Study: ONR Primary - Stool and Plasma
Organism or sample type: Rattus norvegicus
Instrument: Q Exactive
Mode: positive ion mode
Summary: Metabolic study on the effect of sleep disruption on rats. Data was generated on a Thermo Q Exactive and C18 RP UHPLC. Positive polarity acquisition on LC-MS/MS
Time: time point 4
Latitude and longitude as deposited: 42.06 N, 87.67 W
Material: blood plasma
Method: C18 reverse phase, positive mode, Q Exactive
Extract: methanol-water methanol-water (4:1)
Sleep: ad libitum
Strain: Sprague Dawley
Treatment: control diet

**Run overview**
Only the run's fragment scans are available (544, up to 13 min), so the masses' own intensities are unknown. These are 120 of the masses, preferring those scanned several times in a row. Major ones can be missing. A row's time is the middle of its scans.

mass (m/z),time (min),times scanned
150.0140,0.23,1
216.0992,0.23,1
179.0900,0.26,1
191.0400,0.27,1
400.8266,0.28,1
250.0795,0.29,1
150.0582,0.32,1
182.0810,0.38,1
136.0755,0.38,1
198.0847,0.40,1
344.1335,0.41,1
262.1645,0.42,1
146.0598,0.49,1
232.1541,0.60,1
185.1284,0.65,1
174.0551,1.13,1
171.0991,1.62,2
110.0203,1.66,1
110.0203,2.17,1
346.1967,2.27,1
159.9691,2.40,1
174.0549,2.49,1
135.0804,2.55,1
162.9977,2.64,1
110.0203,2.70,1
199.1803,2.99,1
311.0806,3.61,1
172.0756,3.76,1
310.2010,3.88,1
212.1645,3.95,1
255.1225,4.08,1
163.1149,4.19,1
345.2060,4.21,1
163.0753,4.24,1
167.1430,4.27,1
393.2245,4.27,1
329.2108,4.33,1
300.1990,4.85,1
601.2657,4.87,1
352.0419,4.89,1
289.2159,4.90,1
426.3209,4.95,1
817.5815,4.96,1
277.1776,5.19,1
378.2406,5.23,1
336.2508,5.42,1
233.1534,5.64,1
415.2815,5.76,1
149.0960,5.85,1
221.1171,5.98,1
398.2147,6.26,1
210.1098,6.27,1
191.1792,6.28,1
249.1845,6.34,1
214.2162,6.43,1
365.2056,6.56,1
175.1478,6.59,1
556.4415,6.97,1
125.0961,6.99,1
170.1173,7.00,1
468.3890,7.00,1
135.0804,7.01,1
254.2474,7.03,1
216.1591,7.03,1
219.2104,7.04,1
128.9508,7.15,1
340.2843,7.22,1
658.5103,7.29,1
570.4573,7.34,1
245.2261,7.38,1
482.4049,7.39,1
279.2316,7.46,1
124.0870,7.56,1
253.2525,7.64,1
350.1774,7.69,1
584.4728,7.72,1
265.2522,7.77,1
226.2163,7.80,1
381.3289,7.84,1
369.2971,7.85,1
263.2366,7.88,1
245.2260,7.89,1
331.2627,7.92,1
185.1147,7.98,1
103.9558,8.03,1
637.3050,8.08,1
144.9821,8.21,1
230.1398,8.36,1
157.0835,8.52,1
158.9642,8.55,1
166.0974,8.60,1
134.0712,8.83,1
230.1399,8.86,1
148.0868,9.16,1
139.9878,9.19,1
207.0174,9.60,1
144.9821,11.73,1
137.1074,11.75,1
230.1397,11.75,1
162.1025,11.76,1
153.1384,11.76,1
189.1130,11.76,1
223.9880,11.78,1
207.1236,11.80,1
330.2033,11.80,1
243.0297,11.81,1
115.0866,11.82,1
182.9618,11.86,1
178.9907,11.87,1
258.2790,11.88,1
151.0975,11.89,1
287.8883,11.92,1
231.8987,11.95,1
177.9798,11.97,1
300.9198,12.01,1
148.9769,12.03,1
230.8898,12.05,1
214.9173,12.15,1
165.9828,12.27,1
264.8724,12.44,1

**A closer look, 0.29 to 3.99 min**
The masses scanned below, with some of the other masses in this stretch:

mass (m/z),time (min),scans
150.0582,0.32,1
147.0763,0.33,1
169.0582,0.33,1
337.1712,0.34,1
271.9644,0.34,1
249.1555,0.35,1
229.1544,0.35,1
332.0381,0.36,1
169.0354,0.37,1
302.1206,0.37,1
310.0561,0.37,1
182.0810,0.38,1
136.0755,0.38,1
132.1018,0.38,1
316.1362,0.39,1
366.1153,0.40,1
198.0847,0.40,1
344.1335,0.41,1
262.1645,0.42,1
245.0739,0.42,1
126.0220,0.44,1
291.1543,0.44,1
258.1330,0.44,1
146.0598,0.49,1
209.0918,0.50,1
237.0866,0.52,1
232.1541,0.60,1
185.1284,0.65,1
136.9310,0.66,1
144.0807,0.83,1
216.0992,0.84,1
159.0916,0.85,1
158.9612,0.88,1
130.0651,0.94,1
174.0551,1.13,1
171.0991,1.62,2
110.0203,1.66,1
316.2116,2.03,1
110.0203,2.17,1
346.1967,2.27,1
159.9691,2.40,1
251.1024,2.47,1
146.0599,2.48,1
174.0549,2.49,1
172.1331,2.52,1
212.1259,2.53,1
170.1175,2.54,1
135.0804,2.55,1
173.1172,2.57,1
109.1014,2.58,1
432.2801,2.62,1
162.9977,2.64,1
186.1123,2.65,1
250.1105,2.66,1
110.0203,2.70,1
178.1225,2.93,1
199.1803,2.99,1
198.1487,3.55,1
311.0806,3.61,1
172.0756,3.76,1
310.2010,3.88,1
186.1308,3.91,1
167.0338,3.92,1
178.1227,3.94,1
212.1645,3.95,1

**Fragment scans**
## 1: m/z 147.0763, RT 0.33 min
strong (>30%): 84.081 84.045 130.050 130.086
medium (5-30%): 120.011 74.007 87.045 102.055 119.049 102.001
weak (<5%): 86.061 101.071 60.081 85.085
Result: Likely Glutamine, NC(=O)CCC(N)C(=O)O (C5H10N2O3, [M+H]+).

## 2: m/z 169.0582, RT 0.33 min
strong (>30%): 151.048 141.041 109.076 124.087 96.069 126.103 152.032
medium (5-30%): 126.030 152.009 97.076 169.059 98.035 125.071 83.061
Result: Elutes with scan 1, and together they fit one molecule, C5H10N2O3, as [M+H]+ there and [M+Na]+ here. Likely Glutamine, NC(=O)CCC(N)C(=O)O (C5H10N2O3, [M+Na]+). Likely class: Carboxylic acids and derivatives.
Possible structures for C5H10N2O3 [M+Na]+ (probability):
Glutamine, NC(=O)CCC(N)C(=O)O (0.85)
Isoglutamine, NC(=O)C(N)CCC(=O)O (0.04)
something else (0.11)
Annotated peaks:
169.059: C5H10N2NaO3+ precursor
152.032: C5H7NNaO3+ loss of NH3
151.048: C5H8N2NaO2+ loss of H2O
83.061: C4H7N2+ loss of CH3NaO3

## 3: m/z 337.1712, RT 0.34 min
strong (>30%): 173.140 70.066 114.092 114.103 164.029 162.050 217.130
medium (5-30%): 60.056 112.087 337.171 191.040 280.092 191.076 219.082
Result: Ion C12H25N4O7+, likely [M+H]+ of C12H24N4O7; structure open. A better scan would help confirm this.
Possible structures for C12H24N4O7 [M+H]+ (probability):
N2-Fructopyranosylarginine, N=C(N)NCCCC(NCC1(O)OCC(O)C(O)C1O)C(=O)O (0.09)
NC(N)=NCCCC(NCC(=O)C(O)C(O)C(O)CO)C(=O)O (0.05)
NC(N)=NCCCC(NC1C(O)OC(CO)C(O)C1O)C(=O)O (0.03)
something else (0.83)
Annotated peaks:
337.171: C12H25N4O7+ precursor
217.130: C8H17N4O3+ loss of C4H8O4
191.040: C4H7N4O5+ loss of C8H18O2
173.140: C7H17N4O+ loss of C5H8O6
164.029: C3H6N3O5+ loss of C9H19NO2
114.103: C5H12N3+
114.092: C6H12NO+
112.087: C5H10N3+
70.066: C4H8N+

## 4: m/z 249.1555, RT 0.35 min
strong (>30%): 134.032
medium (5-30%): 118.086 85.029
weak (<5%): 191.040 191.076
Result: Best ion formula, uncertain: C9H21N4O4+. This ion alone may not settle the call.
Annotated peaks:
118.086: C5H12NO2+ loss of C4H9N3O2
85.029: C4H5O2+ loss of C5H16N4O2

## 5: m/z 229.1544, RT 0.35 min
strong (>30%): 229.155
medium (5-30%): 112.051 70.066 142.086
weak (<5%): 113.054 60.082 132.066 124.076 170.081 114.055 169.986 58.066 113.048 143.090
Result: Best ion formula, uncertain: C11H21N2O3+.
Annotated peaks:
229.155: C11H21N2O3+ precursor
170.081: C8H12NO3+ loss of C3H9N
142.086: C7H12NO2+ loss of C4H9NO
132.066: C5H10NO3+ loss of C6H11N
124.076: C7H10NO+ loss of C4H11NO2
70.066: C4H8N+ loss of C7H13NO3
60.082: C3H10N+ loss of C8H11NO3
58.066: C3H8N+ loss of C8H13NO3

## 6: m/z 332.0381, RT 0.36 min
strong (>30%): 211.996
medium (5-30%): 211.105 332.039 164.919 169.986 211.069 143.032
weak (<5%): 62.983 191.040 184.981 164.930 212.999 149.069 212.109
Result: Ranked ion formulas (unconfirmed): C9H19NO6PS2+, score 0.11.

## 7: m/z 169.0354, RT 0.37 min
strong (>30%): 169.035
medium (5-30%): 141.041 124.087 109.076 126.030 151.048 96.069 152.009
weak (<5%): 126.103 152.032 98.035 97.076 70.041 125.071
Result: Likely Uric acid, O=c1[nH]c(=O)c2[nH]c(O)nc2[nH]1 (C5H4N4O3, [M+H]+).

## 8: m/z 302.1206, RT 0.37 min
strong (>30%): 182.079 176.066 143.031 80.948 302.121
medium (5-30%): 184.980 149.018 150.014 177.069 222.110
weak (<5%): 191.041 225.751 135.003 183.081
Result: Likely CC(C)C(NC(C=O)C(O)C(O)C(O)CO)C(=O)O (C11H21NO7, [M+Na]+).

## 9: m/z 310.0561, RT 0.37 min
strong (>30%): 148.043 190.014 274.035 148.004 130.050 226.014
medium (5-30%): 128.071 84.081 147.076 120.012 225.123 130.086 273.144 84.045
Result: Best ion formula, uncertain: C8H17NNaO8S+. This spectrum alone may not be enough to confirm it.
Possible structures for C8H17NO8S [M+Na]+ (probability):
O=CC(NCCS(=O)(=O)O)C(O)C(O)C(O)CO (in silico) (0.10)
something else (0.90)
Annotated peaks:
190.014: C4H9NNaO4S+ loss of C4H8O4
148.043: C5H10NO2S+ loss of C3H7NaO6
148.004: C2H7NNaO3S+ loss of C6H10O5
130.086: C6H12NO2+ loss of C2H5NaO6S
130.050: C5H8NO3+
128.071: C6H10NO2+
120.012: C3H6NO2S+ loss of C5H11NaO6
84.081: C5H10N+
84.045: C4H6NO+

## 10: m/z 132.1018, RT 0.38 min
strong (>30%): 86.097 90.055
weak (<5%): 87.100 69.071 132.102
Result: [M+H]+ of C6H13NO2; a weak lead is Leucine, CC(C)CC(N)C(=O)O or something close to it. Likely class: Carboxylic acids and derivatives.
Annotated peaks:
132.102: C6H14NO2+ precursor
90.055: C3H8NO2+ loss of C3H6
86.097: C5H12N+ loss of CH2O2

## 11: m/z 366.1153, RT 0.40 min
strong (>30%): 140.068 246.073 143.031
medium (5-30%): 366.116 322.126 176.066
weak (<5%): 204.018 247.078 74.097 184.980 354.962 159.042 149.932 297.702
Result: Ion C15H21NNaO8+, likely [M+Na]+ of C15H21NO8; structure open.
Possible structures for C15H21NO8 [M+Na]+ (probability):
O=CC(NC(Cc1ccc(O)cc1)C(=O)O)C(O)C(O)C(O)CO (in silico) (0.14)
O=C(O)C1(O)CC(O)C(Nc2ccccc2)C(C(O)C(O)CO)O1 (0.03)
something else (0.83)
Annotated peaks:
366.116: C15H21NNaO8+ precursor
322.126: C14H21NNaO6+ loss of CO2
246.073: C11H13NNaO4+ loss of C4H8O4
143.031: C4H8NaO4+
140.068: C5H11NNaO2+

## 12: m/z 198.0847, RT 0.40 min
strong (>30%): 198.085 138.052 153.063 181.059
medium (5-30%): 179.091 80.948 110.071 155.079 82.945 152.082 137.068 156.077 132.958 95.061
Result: Likely Citrulline, NC(=O)NCCCC(N)C(=O)O (C6H13N3O3, [M+Na]+). Likely class: Carboxylic acids and derivatives.
Possible structures for C6H13N3O3 [M+Na]+ (probability):
Citrulline, NC(=O)NCCCC(N)C(=O)O (0.83)
something else (0.17)
Annotated peaks:
198.085: C6H13N3NaO3+ precursor
181.059: C6H10N2NaO3+ loss of NH3
156.077: C6H10N3O2+
155.079: C5H12N2NaO2+ loss of HNCO
153.063: C5H10N2NaO2+ loss of CH3NO
138.052: C5H9NNaO2+ loss of CH4N2O
137.068: C5H10N2NaO+ loss of CH3NO2
110.071: C5H8N3+
95.061: C5H7N2+

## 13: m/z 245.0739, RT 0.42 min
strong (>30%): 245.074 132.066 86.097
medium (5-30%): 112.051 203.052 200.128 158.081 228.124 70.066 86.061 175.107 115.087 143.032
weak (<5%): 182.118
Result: Ion C7H14N2NaO6+, likely [M+Na]+ of C7H14N2O6; structure open. A better scan would help confirm this.
Annotated peaks:
245.074: C7H14N2NaO6+ precursor
203.052: C6H12NaO6+ loss of CH2N2
158.081: C7H12NO3+ loss of H2NNaO3
143.032: C4H8NaO4+ loss of C3H6N2O2
132.066: C5H10NO3+ loss of C2H4NNaO3
115.087: C5H11N2O+ loss of C2H3NaO5
86.097: C5H12N+ loss of C2H2NNaO6
86.061: C4H8NO+ loss of C3H6NNaO5
70.066: C4H8N+ loss of C3H6NNaO6

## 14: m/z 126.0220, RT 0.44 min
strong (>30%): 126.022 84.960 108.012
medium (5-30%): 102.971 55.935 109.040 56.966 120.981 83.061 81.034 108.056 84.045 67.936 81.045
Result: C2H7NO3S, seen as [M+H]+; assigned to Taurine, NCCS(=O)(=O)O.

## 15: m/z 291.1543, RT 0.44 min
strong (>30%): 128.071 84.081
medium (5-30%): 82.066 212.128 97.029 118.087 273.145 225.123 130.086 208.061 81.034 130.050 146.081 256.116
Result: Best ion formula, uncertain: C12H23N2O6+. Likely class: Carboxylic acids and derivatives.
Annotated peaks:
273.145: C12H21N2O5+ loss of H2O
225.123: C11H17N2O3+
212.128: C11H18NO3+ loss of CH5NO3
146.081: C6H12NO3+ loss of C6H11NO3
130.086: C6H12NO2+ loss of C6H11NO4
130.050: C5H8NO3+ loss of C7H15NO3
128.071: C6H10NO2+ loss of C6H13NO4
118.087: C5H12NO2+ loss of C7H11NO4
97.029: C5H5O2+ loss of C7H18N2O4
84.081: C5H10N+
82.066: C5H8N+
81.034: C5H5O+

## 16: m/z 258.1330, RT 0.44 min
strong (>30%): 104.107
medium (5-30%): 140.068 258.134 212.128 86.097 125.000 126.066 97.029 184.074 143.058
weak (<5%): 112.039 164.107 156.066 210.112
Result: Ion formula C12H20NO5+; adduct and structure open. Likely class: Carboxylic acids and derivatives. A better scan would help confirm this.
Annotated peaks:
258.134: C12H20NO5+ precursor
212.128: C11H18NO3+ loss of CH2O2
112.039: C5H6NO2+ loss of C7H14O3
104.107: C5H14NO+ loss of C7H6O4
97.029: C5H5O2+ loss of C7H15NO3
86.097: C5H12N+ loss of C7H8O5

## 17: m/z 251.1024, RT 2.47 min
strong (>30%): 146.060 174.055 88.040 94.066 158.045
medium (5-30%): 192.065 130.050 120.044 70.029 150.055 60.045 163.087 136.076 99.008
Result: [M+H]+ of C12H14N2O4; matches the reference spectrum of CC(=O)NC(CC(=O)c1ccccc1N)C(=O)O.
Annotated peaks:
192.065: C10H10NO3+ (*C(CC(=O)c1ccccc1N)C(=O)O)
174.055: C10H8NO2+ loss of C2H7NO2
163.087: C9H11N2O+ loss of C3H4O3
158.045: C6H8NO4+ (*C(=O)CC(NC(C)=O)C(=O)O)
150.055: C8H8NO2+ loss of C4H7NO2
146.060: C9H8NO+ loss of C3H7NO3
136.076: C8H10NO+ (*CC(=O)c1ccccc1N)
130.050: C5H8NO3+ (*CC(NC(C)=O)C(=O)O)
120.044: C7H6NO+ (*C(=O)c1ccccc1N)
99.008: C4H3O3+ loss of C8H12N2O
94.066: C6H8N+ (*c1ccccc1N)
88.040: C3H6NO2+ loss of C9H9NO2
70.029: C3H4NO+ loss of C9H11NO3
60.045: C2H6NO+ loss of C10H9NO3

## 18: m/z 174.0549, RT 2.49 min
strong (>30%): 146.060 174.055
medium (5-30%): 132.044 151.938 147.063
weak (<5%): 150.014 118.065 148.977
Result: Ion formula C10H8NO2+; adduct and structure open.
Possible structures (probability):
(2-oxo-2,3-dihydro-1H-indol-3-yl)acetic acid, O=C(O)CC1C(O)=Nc2ccccc21 as [M+H-H2O]+ (0.26)
N-Phenylmaleimide, O=C1C=CC(=O)N1c1ccccc1 as [M+H]+ (0.04)
something else (0.70)
Annotated peaks:
174.055: C10H8NO2+ precursor
146.060: C9H8NO+ loss of CO
132.044: C8H6NO+ loss of C2H2O

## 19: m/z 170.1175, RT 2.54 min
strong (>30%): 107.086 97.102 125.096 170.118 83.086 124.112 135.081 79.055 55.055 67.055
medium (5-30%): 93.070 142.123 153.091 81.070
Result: Ion formula C9H16NO2+; adduct and structure open.
Possible structures for C9H17NO3 [M+H-H2O]+ (probability):
9-amino-9-oxononanoic acid, NC(=O)CCCCCCCC(=O)O (0.10)
something else (0.90)
Annotated peaks:
170.118: C9H16NO2+ precursor
153.091: C9H13O2+ loss of NH3
142.123: C8H16NO+ loss of CO
135.081: C9H11O+ loss of H2O + NH3
125.096: C8H13O+ loss of CH3NO
124.112: C8H14N+ loss of CH2O2
107.086: C8H11+ loss of CH5NO2
97.102: C7H13+ loss of C2H3NO2
93.070: C7H9+ loss of C2H7NO2
83.086: C6H11+ loss of C3H5NO2
81.070: C6H9+ loss of C3H7NO2
79.055: C6H7+ loss of C3H9NO2
67.055: C5H7+ loss of C4H9NO2
55.055: C4H7+ loss of C5H9NO2

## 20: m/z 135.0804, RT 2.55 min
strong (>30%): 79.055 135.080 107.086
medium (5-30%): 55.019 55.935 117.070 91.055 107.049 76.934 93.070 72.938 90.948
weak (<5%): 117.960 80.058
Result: Ion formula C9H11O+; adduct and structure open.
Annotated peaks:
135.080: C9H11O+ precursor
117.070: C9H9+ loss of H2O
107.086: C8H11+ loss of CO
107.049: C7H7O+ loss of C2H4
93.070: C7H9+ loss of C2H2O
91.055: C7H7+ loss of C2H4O
79.055: C6H7+ loss of C3H4O
55.019: C3H3O+ loss of C6H8

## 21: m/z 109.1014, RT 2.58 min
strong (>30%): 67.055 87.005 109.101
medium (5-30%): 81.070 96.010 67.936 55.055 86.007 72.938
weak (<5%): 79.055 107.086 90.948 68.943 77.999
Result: Ion formula C8H13+; adduct and structure open.
Annotated peaks:
109.101: C8H13+ precursor
81.070: C6H9+ loss of C2H4
79.055: C6H7+ loss of C2H6
67.055: C5H7+ loss of C3H6
55.055: C4H7+ loss of C4H6

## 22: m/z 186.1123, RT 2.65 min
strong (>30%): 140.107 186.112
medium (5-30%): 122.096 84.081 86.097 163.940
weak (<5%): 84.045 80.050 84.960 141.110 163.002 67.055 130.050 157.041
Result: Ion C9H16NO3+, likely [M+H]+ of C9H15NO3; structure open. Likely class: Carboxylic acids and derivatives.
Annotated peaks:
186.112: C9H16NO3+ precursor
140.107: C8H14NO+ loss of CH2O2
122.096: C8H12N+ loss of CH2O2 + H2O
86.097: C5H12N+ loss of C4H4O3
84.081: C5H10N+ loss of C4H6O3
84.045: C4H6NO+ loss of C5H10O2
80.050: C5H6N+ loss of C4H10O3

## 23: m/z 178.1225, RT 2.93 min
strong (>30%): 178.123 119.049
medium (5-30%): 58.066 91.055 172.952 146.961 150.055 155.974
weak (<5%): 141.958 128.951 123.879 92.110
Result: Ion formula C11H16NO+; adduct and structure open.
Possible structures for C11H16NO [M]+ (probability):
(2-formylphenyl)methyl-trimethylazanium, C[N+](C)(C)Cc1ccccc1C=O (0.24)
trimethyl(phenacyl)azanium, C[N+](C)(C)CC(=O)c1ccccc1 (0.14)
(3-formylphenyl)methyl-trimethylazanium, C[N+](C)(C)Cc1cccc(C=O)c1 (0.11)
(4-formylphenyl)methyl-trimethylazanium, C[N+](C)(C)Cc1ccc(C=O)cc1 (0.05)
something else (0.46)
Annotated peaks:
178.123: C11H16NO+ precursor
119.049: C8H7O+ loss of C3H9N
91.055: C7H7+ loss of C4H9NO
58.066: C3H8N+ loss of C8H8O

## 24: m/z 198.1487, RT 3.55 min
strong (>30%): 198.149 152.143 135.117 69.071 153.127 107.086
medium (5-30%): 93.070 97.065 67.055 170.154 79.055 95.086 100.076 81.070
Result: Ion formula C11H20NO2+; adduct and structure open.
Possible structures for C11H19NO2 [M+H]+ (probability):
azacyclododecane-2,12-dione, O=C1CCCCCCCCCC(=O)N1 (0.11)
something else (0.89)
Annotated peaks:
198.149: C11H20NO2+ precursor
170.154: C10H20NO+ loss of CO
153.127: C10H17O+ loss of CH3NO
152.143: C10H18N+ loss of CH2O2
135.117: C10H15+ loss of CH5NO2
107.086: C8H11+ loss of C3H9NO2
100.076: C5H10NO+ loss of C6H10O
97.065: C6H9O+ loss of C5H11NO
95.086: C7H11+ loss of C4H9NO2
93.070: C7H9+ loss of C4H11NO2
81.070: C6H9+ loss of C5H11NO2
79.055: C6H7+ loss of C5H13NO2
69.071: C5H9+ loss of C6H11NO2
67.055: C5H7+ loss of C6H13NO2

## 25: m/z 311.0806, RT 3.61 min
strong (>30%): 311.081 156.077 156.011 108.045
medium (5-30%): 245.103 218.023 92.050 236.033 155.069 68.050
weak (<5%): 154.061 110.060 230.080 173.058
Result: Sulfadimethoxine, C12H14N4O4S, [M+H]+, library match (level 2). SMILES N(c1cc(OC)nc(OC)n1)S(=O)(=O)c1ccc(N)cc1 Alternative with the same formula: Sulfadoxine (COc1ncnc(NS(=O)(=O)c2ccc(N)cc2)c1OC). Compound class: Benzene and substituted derivatives.
Annotated peaks:
311.081: C12H15N4O4S+ precursor
245.103: C12H13N4O2+ loss of H2O2S
218.023: C6H8N3O4S+ loss of C6H7N
156.077: C6H10N3O2+ loss of C6H5NO2S
156.011: C6H6NO2S+ loss of C6H9N3O2
154.061: C6H8N3O2+ loss of C6H7NO2S
110.060: C6H8NO+
108.045: C6H6NO+
92.050: C6H6N+

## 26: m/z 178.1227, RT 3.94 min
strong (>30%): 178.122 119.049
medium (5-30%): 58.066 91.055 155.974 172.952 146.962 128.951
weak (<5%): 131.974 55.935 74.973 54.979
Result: Ion formula C11H16NO+; adduct and structure open.
Possible structures for C11H16NO [M]+ (probability):
(2-formylphenyl)methyl-trimethylazanium, C[N+](C)(C)Cc1ccccc1C=O (0.28)
trimethyl(phenacyl)azanium, C[N+](C)(C)CC(=O)c1ccccc1 (0.17)
(3-formylphenyl)methyl-trimethylazanium, C[N+](C)(C)Cc1cccc(C=O)c1 (0.11)
(4-formylphenyl)methyl-trimethylazanium, C[N+](C)(C)Cc1ccc(C=O)cc1 (0.07)
something else (0.37)
Annotated peaks:
178.122: C11H16NO+ precursor
119.049: C8H7O+ loss of C3H9N
91.055: C7H7+ loss of C4H9NO
58.066: C3H8N+ loss of C8H8O

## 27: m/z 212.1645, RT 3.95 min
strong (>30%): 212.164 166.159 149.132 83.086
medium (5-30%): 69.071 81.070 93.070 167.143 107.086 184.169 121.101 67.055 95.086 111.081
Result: Ion formula C12H22NO2+; adduct and structure open.
Possible structures (probability):
azacyclotridecane-2,13-dione, O=C1CCCCCCCCCCC(=O)N1 as [M+H]+ (0.16)
12-amino-12-oxododecanoic acid, NC(=O)CCCCCCCCCCC(=O)O as [M+H-H2O]+ (in silico) (0.09)
something else (0.75)
Annotated peaks:
212.164: C12H22NO2+ precursor
184.169: C11H22NO+ loss of CO
167.143: C11H19O+ loss of CH3NO
166.159: C11H20N+ loss of CH2O2
149.132: C11H17+ loss of CH5NO2
121.101: C9H13+ loss of C3H9NO2
111.081: C7H11O+ loss of C5H11NO
107.086: C8H11+ loss of C4H11NO2
95.086: C7H11+ loss of C5H11NO2
93.070: C7H9+ loss of C5H13NO2
83.086: C6H11+ loss of C6H11NO2
81.070: C6H9+ loss of C6H13NO2
69.071: C5H9+ loss of C7H13NO2
67.055: C5H7+ loss of C7H15NO2

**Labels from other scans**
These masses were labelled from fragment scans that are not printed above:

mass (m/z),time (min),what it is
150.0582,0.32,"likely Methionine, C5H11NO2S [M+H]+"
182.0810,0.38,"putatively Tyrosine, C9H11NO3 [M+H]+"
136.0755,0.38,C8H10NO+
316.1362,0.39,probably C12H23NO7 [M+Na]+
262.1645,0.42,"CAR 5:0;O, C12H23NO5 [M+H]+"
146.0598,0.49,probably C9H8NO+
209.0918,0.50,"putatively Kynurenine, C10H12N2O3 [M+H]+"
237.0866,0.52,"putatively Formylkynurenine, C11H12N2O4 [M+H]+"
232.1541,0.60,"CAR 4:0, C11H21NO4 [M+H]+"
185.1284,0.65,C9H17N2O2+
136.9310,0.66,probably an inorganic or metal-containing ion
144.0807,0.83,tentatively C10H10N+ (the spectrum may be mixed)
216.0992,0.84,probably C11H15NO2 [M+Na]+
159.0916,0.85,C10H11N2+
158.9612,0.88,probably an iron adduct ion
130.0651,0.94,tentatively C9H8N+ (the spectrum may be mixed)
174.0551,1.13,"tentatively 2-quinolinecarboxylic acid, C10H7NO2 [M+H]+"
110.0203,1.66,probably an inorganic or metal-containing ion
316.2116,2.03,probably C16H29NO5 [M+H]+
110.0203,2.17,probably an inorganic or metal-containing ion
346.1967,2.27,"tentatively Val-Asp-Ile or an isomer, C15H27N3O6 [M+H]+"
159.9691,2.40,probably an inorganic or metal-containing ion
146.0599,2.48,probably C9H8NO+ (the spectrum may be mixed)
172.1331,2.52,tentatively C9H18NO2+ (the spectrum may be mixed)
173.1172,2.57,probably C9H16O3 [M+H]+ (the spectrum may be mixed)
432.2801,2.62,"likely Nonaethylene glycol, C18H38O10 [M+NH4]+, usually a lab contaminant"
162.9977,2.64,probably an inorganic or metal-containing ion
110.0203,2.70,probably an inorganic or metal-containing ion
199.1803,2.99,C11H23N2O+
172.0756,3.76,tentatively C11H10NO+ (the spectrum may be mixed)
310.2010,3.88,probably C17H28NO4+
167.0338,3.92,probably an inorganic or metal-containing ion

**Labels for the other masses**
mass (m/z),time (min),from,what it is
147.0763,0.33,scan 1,"likely Glutamine, C5H10N2O3 [M+H]+"
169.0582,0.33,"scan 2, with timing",probably [M+Na]+ of the molecule that gives 147.0763 (likely Glutamine)
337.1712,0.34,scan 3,probably C12H24N4O7 [M+H]+
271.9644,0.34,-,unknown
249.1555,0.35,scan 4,tentatively C9H21N4O4+
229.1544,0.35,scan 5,tentatively C11H21N2O3+
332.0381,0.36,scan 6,unknown
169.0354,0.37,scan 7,"likely Uric acid, C5H4N4O3 [M+H]+"
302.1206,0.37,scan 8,"likely CC(C)C(NC(C=O)C(O)C(O)C(O)CO)C(=O)O, C11H21NO7 [M+Na]+"
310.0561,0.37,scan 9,tentatively C8H17NNaO8S+
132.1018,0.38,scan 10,"tentatively Leucine or an isomer, C6H13NO2 [M+H]+"
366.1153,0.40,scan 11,probably C15H21NO8 [M+Na]+
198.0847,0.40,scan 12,"likely Citrulline, C6H13N3O3 [M+Na]+"
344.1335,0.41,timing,probably [M+H]+ of the molecule that gives 366.1153 (C15H21NO8)
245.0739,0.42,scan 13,probably C7H14N2O6 [M+Na]+
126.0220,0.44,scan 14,"likely Taurine, C2H7NO3S [M+H]+"
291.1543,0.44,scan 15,tentatively C12H23N2O6+
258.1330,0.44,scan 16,probably C12H20NO5+
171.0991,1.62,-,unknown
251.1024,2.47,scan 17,"putatively CC(=O)NC(CC(=O)c1ccccc1N)C(=O)O, C12H14N2O4 [M+H]+"
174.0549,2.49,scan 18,C10H8NO2+
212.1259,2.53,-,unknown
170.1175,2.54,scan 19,C9H16NO2+
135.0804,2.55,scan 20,C9H11O+
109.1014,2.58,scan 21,C8H13+
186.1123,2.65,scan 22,probably C9H15NO3 [M+H]+
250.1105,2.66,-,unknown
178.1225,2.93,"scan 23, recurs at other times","C11H16NO+ (perhaps background, or a peak's tail)"
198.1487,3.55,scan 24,C11H20NO2+
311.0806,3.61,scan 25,"putatively Sulfadimethoxine or an isomer, C12H14N4O4S [M+H]+, often an added standard"
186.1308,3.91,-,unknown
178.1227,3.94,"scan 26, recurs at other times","C11H16NO+ (perhaps background, or a peak's tail)"
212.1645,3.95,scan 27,C12H22NO2+

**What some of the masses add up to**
- At 0.33 min, 2 masses probably come from one molecule, likely Glutamine (C5H10N2O3): 147.0763 [M+H]+ and 169.0582 [M+Na]+.
- At 0.40 min, 2 masses probably come from one molecule, C15H21NO8: 366.1153 [M+Na]+ and 344.1335 [M+H]+.